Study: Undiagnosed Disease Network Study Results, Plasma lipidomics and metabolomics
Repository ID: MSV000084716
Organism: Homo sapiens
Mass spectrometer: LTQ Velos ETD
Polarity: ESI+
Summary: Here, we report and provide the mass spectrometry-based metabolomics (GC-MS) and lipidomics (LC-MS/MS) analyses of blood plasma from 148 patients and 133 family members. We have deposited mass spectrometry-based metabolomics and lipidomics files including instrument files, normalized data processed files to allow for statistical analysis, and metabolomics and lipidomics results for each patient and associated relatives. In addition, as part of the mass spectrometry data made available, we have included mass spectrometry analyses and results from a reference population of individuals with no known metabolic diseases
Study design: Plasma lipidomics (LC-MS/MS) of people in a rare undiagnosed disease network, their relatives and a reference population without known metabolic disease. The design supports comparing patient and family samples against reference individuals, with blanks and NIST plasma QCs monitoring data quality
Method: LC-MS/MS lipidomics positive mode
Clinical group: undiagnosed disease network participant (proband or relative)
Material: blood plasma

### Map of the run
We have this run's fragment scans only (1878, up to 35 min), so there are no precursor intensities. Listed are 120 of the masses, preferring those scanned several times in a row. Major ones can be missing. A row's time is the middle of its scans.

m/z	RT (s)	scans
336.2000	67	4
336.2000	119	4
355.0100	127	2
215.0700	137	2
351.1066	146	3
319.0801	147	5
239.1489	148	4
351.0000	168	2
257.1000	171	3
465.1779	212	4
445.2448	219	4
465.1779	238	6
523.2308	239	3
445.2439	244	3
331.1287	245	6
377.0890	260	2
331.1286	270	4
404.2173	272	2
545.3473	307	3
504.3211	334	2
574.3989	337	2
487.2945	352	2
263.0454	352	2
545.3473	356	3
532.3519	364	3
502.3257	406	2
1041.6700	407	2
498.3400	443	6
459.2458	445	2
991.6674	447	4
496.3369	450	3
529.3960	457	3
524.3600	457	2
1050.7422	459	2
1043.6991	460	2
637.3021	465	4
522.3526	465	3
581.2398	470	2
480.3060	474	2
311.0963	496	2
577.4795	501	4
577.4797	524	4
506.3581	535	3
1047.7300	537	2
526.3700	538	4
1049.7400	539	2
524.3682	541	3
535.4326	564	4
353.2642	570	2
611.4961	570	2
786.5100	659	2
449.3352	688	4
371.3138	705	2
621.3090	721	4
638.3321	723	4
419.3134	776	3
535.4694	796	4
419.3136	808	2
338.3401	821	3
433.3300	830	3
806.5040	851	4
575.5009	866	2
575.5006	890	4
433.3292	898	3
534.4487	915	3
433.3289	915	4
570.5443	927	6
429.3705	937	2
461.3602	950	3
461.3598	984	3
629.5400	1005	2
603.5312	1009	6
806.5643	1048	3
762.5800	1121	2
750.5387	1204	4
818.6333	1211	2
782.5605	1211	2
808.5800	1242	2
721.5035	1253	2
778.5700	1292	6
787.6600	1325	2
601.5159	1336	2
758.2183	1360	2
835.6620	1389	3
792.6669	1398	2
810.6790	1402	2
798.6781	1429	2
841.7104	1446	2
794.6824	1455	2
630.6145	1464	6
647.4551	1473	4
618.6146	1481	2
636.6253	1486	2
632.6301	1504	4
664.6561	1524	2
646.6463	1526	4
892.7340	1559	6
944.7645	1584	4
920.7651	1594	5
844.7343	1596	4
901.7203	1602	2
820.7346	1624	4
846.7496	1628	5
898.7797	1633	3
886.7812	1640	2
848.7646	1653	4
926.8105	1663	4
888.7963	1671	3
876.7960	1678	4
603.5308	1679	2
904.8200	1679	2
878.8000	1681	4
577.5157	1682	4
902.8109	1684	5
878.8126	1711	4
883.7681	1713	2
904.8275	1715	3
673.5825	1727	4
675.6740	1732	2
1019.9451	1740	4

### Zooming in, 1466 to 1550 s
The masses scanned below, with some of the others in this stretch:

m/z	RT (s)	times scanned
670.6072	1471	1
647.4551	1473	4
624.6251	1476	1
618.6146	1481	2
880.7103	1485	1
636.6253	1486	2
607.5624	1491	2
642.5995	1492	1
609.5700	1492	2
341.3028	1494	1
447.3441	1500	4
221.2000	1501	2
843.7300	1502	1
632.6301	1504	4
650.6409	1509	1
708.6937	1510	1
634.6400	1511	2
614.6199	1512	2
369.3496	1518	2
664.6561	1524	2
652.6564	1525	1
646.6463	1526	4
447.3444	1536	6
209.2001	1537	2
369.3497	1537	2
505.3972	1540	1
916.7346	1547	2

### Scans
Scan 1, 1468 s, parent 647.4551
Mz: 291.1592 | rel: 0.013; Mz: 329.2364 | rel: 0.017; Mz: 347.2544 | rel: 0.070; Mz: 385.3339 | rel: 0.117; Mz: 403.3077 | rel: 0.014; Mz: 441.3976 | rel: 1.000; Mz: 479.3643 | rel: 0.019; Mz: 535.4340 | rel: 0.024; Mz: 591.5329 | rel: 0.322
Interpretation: The ion is C42H64O3P+. A better scan would help confirm this.

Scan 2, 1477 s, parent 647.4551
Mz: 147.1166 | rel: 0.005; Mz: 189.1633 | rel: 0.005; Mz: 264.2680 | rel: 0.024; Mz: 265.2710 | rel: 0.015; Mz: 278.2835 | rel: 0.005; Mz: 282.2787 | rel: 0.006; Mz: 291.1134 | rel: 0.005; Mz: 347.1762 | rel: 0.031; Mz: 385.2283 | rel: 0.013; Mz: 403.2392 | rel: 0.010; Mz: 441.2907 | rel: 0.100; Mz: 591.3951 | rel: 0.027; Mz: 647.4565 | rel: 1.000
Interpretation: Ion C42H64O3P+, likely [M+H]+ of C42H63O3P; structure open. Estimated probability 0.85.
Peak assignments:
  m/z 147.1166 C11H15+
  m/z 189.1633 C14H21+
  m/z 291.1134 C16H20O3P+
  m/z 347.1762 C20H28O3P+
  m/z 403.2392 C24H36O3P+
  m/z 591.3951 C38H56O3P+
  m/z 647.4565 C42H64O3P+ (precursor)

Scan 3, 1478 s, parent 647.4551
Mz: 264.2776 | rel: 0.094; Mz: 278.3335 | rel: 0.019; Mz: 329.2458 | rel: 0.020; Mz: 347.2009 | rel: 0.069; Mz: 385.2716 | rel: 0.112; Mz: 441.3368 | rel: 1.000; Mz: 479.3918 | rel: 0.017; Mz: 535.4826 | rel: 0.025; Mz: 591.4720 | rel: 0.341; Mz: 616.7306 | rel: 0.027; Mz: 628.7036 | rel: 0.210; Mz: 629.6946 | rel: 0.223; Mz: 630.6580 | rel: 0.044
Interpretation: Best ion formula, uncertain: C42H64O3P+. A better scan would help confirm this.

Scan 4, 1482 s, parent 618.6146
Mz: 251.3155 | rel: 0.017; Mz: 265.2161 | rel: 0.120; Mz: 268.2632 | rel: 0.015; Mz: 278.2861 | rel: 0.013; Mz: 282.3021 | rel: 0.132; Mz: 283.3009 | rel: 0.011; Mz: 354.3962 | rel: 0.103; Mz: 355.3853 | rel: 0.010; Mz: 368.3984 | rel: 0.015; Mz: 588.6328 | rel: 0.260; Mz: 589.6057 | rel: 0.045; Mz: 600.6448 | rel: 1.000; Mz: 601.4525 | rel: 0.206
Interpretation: Best ion formula, uncertain: C41H80NO2+. A better scan would help confirm this. Some main peaks are unassigned, so the spectrum may be mixed.

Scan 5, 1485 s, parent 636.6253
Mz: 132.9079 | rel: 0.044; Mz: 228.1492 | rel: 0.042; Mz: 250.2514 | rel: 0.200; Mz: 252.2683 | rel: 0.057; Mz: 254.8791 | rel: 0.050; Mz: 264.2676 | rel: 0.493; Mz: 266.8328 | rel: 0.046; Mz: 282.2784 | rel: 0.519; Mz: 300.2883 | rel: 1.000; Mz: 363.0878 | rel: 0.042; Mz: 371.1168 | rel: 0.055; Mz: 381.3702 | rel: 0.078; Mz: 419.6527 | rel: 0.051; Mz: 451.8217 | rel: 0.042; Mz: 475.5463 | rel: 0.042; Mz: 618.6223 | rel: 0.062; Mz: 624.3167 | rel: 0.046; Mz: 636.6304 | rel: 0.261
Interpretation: ceramide; Cer 41:1;O2; C41H81NO3; [M+H]+.
Peak assignments:
  m/z 250.2514 C17H32N+
  m/z 252.2683 C17H34N+
  m/z 264.2676 C18H34N+
  m/z 282.2784 C18H36NO+
  m/z 300.2883 C18H38NO2+
  m/z 381.3702 C25H49O2+
  m/z 636.6304 C41H82NO3+ (precursor)

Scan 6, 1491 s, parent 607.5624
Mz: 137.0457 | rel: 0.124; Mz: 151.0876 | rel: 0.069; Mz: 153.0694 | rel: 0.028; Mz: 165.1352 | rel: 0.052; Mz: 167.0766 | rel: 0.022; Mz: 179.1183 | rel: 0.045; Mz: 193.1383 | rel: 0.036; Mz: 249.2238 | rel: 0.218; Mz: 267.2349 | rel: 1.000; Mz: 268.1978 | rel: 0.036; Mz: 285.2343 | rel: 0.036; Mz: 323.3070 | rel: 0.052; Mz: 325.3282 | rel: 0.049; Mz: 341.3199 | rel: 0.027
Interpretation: The ion is C39H75O4+. A better scan would help confirm this.

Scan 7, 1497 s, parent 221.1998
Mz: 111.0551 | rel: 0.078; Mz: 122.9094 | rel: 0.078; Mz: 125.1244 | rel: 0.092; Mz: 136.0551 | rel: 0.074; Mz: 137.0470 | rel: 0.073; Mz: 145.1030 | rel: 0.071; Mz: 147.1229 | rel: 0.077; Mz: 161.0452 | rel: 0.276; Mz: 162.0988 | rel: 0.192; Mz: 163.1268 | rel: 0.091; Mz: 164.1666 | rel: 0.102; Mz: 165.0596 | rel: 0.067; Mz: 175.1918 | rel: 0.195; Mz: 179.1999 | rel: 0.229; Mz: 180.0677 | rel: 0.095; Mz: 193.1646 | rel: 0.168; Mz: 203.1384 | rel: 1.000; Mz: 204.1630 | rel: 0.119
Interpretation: Best ion formula, uncertain: C14H25N2+. A better scan would help confirm this. Some main peaks are unassigned, so the spectrum may be mixed.

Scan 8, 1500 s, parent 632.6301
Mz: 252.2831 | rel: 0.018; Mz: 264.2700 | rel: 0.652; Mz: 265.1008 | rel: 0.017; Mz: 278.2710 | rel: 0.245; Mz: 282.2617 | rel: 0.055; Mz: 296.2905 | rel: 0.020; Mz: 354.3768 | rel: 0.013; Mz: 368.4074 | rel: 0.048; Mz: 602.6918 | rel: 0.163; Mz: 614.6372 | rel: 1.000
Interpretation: Best ion formula, uncertain: C42H82NO2+. A better scan would help confirm this. Some main peaks are unassigned, so the spectrum may be mixed.

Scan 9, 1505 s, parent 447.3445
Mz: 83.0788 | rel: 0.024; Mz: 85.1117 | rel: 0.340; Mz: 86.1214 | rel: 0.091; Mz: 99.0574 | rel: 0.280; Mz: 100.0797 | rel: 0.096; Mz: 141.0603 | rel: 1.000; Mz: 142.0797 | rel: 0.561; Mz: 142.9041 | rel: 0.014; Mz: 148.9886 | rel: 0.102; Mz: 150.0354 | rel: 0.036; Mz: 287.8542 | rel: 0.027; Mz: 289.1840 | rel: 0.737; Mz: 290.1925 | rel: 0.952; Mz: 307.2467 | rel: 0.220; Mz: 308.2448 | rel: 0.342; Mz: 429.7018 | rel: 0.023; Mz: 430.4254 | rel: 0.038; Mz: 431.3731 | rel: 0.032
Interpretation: Best ion formula, uncertain: C28H47O4+. Some main peaks are unassigned, so the spectrum may be mixed.

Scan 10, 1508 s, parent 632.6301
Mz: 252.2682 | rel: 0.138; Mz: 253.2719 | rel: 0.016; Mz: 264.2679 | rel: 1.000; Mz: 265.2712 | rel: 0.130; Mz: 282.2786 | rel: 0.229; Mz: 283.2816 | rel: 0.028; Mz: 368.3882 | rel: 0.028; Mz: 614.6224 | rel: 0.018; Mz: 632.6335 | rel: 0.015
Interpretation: The fragments point to ceramide: Cer 18:1;O2/24:0, C42H83NO3, [M+H-H2O]+.
Peak assignments:
  m/z 252.2682 C17H34N+
  m/z 264.2679 C18H34N+
  m/z 282.2786 C18H36NO+
  m/z 632.6335 C42H82NO2+ (precursor)

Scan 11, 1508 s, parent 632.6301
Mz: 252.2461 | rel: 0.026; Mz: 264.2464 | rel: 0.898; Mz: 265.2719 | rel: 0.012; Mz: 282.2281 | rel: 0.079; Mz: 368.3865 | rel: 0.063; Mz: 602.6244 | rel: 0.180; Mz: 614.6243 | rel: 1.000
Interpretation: Best ion formula, uncertain: C42H82NO2+.

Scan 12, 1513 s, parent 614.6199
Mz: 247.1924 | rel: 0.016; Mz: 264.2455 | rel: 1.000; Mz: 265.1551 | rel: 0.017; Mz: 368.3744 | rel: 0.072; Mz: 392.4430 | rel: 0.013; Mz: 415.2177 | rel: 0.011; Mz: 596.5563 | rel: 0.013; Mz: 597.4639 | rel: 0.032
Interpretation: Best ion formula, uncertain: C42H80NO+. A better scan would help confirm this.

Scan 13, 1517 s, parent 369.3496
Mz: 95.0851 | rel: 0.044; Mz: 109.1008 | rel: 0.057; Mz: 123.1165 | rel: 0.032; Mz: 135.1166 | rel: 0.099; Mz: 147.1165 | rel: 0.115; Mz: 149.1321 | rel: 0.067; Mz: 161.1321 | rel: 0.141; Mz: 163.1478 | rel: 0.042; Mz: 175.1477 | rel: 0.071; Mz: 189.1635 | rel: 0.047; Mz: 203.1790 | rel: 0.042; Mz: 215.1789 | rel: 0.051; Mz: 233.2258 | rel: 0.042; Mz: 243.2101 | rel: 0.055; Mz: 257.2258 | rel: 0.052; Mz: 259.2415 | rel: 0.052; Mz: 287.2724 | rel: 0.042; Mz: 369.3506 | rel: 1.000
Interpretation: The ion is C27H45+. Estimated probability 1.00.
Peak assignments:
  m/z 95.0851 C7H11+
  m/z 109.1008 C8H13+
  m/z 123.1165 C9H15+
  m/z 135.1166 C10H15+
  m/z 147.1165 C11H15+
  m/z 149.1321 C11H17+
  m/z 161.1321 C12H17+
  m/z 163.1478 C12H19+
  m/z 175.1477 C13H19+
  m/z 189.1635 C14H21+
  m/z 203.1790 C15H23+
  m/z 215.1789 C16H23+
  m/z 233.2258 C17H29+
  m/z 243.2101 C18H27+
  m/z 257.2258 C19H29+
  m/z 259.2415 C19H31+
  m/z 287.2724 C21H35+
  m/z 369.3506 C27H45+ (precursor)

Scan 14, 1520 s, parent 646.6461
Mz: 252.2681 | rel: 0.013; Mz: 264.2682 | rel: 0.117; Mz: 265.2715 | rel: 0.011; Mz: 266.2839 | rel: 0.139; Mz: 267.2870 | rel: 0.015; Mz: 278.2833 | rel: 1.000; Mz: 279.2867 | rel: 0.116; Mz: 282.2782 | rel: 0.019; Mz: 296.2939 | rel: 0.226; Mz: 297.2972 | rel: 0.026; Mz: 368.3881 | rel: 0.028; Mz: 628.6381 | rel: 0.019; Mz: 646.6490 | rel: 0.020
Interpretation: The ion is C43H84NO2+. Estimated probability 0.99.
Peak assignments:
  m/z 264.2682 C18H34N+
  m/z 266.2839 C18H36N+
  m/z 278.2833 C19H36N+
  m/z 296.2939 C19H38NO+
  m/z 646.6490 C43H84NO2+ (precursor)

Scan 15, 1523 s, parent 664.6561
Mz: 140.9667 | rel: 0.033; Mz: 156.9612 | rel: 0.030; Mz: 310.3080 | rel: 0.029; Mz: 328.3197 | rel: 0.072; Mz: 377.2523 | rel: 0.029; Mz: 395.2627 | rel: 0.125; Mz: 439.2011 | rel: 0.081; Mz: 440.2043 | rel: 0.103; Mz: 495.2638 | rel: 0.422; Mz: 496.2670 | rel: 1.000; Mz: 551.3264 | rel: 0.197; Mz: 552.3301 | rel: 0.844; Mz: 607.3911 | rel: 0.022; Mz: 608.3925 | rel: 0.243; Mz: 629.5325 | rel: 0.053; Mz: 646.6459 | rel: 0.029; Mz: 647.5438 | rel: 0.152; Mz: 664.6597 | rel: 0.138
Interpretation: Best ion formula, uncertain: C43H86NO3+. Some main peaks are unassigned, so the spectrum may be mixed.

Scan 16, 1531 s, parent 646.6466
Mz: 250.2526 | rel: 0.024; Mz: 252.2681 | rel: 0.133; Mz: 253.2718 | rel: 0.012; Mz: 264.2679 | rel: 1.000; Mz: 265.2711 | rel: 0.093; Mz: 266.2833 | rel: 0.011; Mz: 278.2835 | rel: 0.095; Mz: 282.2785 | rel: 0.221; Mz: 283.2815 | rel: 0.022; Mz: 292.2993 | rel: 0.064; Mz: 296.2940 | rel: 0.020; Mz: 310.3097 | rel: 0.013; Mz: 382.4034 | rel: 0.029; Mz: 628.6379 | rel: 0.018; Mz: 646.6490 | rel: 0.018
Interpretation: Cer 18:1;O2/25:0, C43H85NO3, [M+H-H2O]+; ceramide by its class-specific fragments.
Peak assignments:
  m/z 252.2681 C17H34N+
  m/z 264.2679 C18H34N+
  m/z 278.2835 C19H36N+
  m/z 282.2785 C18H36NO+
  m/z 292.2993 C20H38N+
  m/z 646.6490 C43H84NO2+ (precursor)

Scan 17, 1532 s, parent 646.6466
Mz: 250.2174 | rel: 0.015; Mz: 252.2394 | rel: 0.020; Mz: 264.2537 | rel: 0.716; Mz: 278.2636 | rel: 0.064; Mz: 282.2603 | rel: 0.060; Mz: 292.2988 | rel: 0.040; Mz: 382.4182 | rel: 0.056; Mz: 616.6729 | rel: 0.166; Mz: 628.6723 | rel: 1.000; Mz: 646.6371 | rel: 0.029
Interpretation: Best ion formula, uncertain: C43H84NO2+. A better scan would help confirm this. Some main peaks are unassigned, so the spectrum may be mixed.

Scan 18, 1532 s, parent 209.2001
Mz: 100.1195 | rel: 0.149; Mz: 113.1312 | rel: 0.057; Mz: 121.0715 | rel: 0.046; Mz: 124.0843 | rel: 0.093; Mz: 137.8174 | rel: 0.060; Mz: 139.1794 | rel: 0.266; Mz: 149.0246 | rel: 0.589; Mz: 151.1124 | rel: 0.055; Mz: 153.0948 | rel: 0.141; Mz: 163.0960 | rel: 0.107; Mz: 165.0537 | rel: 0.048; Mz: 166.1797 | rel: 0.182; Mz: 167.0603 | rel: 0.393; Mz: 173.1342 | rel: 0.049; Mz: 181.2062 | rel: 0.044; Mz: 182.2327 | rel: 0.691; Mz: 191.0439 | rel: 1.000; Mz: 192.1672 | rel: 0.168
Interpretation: Unknown.

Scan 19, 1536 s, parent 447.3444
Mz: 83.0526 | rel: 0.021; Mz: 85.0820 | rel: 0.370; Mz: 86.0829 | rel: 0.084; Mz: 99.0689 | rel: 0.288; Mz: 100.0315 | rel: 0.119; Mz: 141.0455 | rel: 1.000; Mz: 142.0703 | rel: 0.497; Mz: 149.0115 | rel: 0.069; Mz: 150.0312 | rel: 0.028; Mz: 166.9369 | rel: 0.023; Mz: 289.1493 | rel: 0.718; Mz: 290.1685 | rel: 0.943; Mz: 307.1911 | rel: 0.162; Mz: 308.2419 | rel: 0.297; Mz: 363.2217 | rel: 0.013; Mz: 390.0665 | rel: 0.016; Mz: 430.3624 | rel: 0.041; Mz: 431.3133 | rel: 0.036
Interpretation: Best ion formula, uncertain: C28H47O4+. A better scan would help confirm this. Some main peaks are unassigned, so the spectrum may be mixed.

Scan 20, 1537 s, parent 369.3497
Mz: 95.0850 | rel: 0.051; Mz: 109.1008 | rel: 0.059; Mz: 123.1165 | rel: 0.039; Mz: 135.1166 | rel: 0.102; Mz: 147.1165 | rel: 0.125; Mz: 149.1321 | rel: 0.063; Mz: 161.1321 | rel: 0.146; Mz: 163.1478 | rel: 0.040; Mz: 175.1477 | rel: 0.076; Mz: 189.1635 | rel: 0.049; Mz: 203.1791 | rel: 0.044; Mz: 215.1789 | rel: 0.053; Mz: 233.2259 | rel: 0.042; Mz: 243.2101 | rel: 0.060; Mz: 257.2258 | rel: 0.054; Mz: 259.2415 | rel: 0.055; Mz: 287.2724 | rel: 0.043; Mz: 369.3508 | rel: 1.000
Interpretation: The ion is C27H45+. Estimated probability 1.00.
Peak assignments:
  m/z 95.0850 C7H11+
  m/z 109.1008 C8H13+
  m/z 123.1165 C9H15+
  m/z 135.1166 C10H15+
  m/z 147.1165 C11H15+
  m/z 149.1321 C11H17+
  m/z 161.1321 C12H17+
  m/z 163.1478 C12H19+
  m/z 175.1477 C13H19+
  m/z 189.1635 C14H21+
  m/z 203.1791 C15H23+
  m/z 215.1789 C16H23+
  m/z 233.2259 C17H29+
  m/z 243.2101 C18H27+
  m/z 257.2258 C19H29+
  m/z 259.2415 C19H31+
  m/z 287.2724 C21H35+
  m/z 369.3508 C27H45+ (precursor)

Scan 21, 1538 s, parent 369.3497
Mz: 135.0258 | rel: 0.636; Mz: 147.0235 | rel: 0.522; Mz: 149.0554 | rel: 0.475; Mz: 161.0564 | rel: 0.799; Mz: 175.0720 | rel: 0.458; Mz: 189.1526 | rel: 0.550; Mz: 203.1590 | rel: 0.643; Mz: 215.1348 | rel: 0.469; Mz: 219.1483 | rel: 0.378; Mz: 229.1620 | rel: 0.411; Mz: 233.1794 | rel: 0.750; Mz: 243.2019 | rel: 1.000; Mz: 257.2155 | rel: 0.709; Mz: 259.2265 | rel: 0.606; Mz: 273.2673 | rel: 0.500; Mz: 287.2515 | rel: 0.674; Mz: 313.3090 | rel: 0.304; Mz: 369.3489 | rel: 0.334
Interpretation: The ion is C27H45+. A better scan would help confirm this. Some main peaks are unassigned, so the spectrum may be mixed.

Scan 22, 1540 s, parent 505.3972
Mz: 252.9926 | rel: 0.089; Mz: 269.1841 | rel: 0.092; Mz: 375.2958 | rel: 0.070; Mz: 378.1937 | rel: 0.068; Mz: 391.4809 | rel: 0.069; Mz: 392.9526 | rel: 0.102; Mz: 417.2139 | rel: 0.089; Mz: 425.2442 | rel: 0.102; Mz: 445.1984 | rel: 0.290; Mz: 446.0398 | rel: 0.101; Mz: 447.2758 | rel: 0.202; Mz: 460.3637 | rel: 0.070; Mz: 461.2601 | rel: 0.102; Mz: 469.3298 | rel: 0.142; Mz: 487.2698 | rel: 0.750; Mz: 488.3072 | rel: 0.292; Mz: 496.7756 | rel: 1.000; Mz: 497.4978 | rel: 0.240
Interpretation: Best ion formula, uncertain: C30H53N2O4+. A better scan would help confirm this. Some main peaks are unassigned, so the spectrum may be mixed.

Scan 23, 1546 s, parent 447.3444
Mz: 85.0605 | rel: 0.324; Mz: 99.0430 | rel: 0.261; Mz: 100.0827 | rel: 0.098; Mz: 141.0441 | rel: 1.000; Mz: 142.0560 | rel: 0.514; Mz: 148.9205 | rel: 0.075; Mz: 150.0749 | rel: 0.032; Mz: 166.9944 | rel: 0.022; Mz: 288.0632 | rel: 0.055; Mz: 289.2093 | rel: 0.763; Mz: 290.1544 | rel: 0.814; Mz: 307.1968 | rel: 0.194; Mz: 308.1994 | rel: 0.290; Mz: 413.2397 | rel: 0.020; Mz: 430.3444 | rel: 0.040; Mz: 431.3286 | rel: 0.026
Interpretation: Best ion formula, uncertain: C28H47O4+. A better scan would help confirm this. Some main peaks are unassigned, so the spectrum may be mixed.

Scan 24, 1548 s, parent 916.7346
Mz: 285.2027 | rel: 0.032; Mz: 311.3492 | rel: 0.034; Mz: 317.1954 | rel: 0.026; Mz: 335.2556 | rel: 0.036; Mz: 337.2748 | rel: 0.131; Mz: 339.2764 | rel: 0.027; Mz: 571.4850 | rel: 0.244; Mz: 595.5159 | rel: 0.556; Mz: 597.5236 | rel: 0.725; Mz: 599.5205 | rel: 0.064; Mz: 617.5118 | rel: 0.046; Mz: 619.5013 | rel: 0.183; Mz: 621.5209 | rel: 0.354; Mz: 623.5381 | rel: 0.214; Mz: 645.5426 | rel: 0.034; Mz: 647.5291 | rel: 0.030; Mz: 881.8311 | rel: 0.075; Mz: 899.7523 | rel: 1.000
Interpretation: Best ion formula, uncertain: C59H98NO6+. Estimated probability 0.85.
Peak assignments:
  m/z 337.2748 C24H35N+•
  m/z 571.4850 C41H63O+
  m/z 597.5236 C40H69O3+
  m/z 599.5205 C36H71O6+
  m/z 617.5118 C39H69O5+
  m/z 621.5209 C42H69O3+
  m/z 623.5381 C42H71O3+

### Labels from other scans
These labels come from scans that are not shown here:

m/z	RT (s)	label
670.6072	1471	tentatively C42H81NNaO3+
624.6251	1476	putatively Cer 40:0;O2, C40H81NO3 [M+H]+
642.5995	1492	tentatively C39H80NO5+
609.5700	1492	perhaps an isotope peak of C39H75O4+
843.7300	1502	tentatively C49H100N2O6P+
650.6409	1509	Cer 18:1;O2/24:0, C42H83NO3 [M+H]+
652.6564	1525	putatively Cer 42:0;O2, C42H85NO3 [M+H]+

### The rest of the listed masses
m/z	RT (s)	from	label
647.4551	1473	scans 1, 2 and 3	probably C42H63O3P [M+H]+
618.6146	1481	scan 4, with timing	probably [M+H-H2O]+ of the molecule that gives 636.6253 (Cer 41:1;O2)
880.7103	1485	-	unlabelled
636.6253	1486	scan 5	Cer 41:1;O2, C41H81NO3 [M+H]+
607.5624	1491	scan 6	probably C39H75O4+
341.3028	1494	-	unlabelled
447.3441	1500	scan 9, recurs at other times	tentatively C28H47O4+ (the spectrum may be mixed) (perhaps background, or a peak's tail)
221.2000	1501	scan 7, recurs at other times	tentatively C14H25N2+ (the spectrum may be mixed) (perhaps background, or a peak's tail)
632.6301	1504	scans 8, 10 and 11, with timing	probably [M+H-H2O]+ of the molecule that gives 650.6409 (Cer 18:1;O2/24:0)
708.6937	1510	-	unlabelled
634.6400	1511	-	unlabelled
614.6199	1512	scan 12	tentatively C42H80NO+
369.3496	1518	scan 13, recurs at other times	C27H45+ (perhaps background, or a peak's tail)
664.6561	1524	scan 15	tentatively C43H86NO3+ (the spectrum may be mixed)
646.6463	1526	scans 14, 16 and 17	Cer 18:1;O2/25:0, C43H85NO3 [M+H-H2O]+
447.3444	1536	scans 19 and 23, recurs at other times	tentatively C28H47O4+ (the spectrum may be mixed) (perhaps background, or a peak's tail)
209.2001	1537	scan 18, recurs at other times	unlabelled (perhaps background, or a peak's tail)
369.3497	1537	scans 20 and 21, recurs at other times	C27H45+ (perhaps background, or a peak's tail)
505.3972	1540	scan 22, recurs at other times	tentatively C30H53N2O4+ (the spectrum may be mixed) (perhaps background, or a peak's tail)
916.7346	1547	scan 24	tentatively C59H98NO6+

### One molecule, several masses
- At 1486 s, 2 masses probably come from one molecule, Cer 41:1;O2 (C41H81NO3): 636.6253 [M+H]+ and 618.6146 [M+H-H2O]+.
- At 1509 s, 2 masses probably come from one molecule, Cer 18:1;O2/24:0 (C42H83NO3): 650.6409 [M+H]+ and 632.6301 [M+H-H2O]+.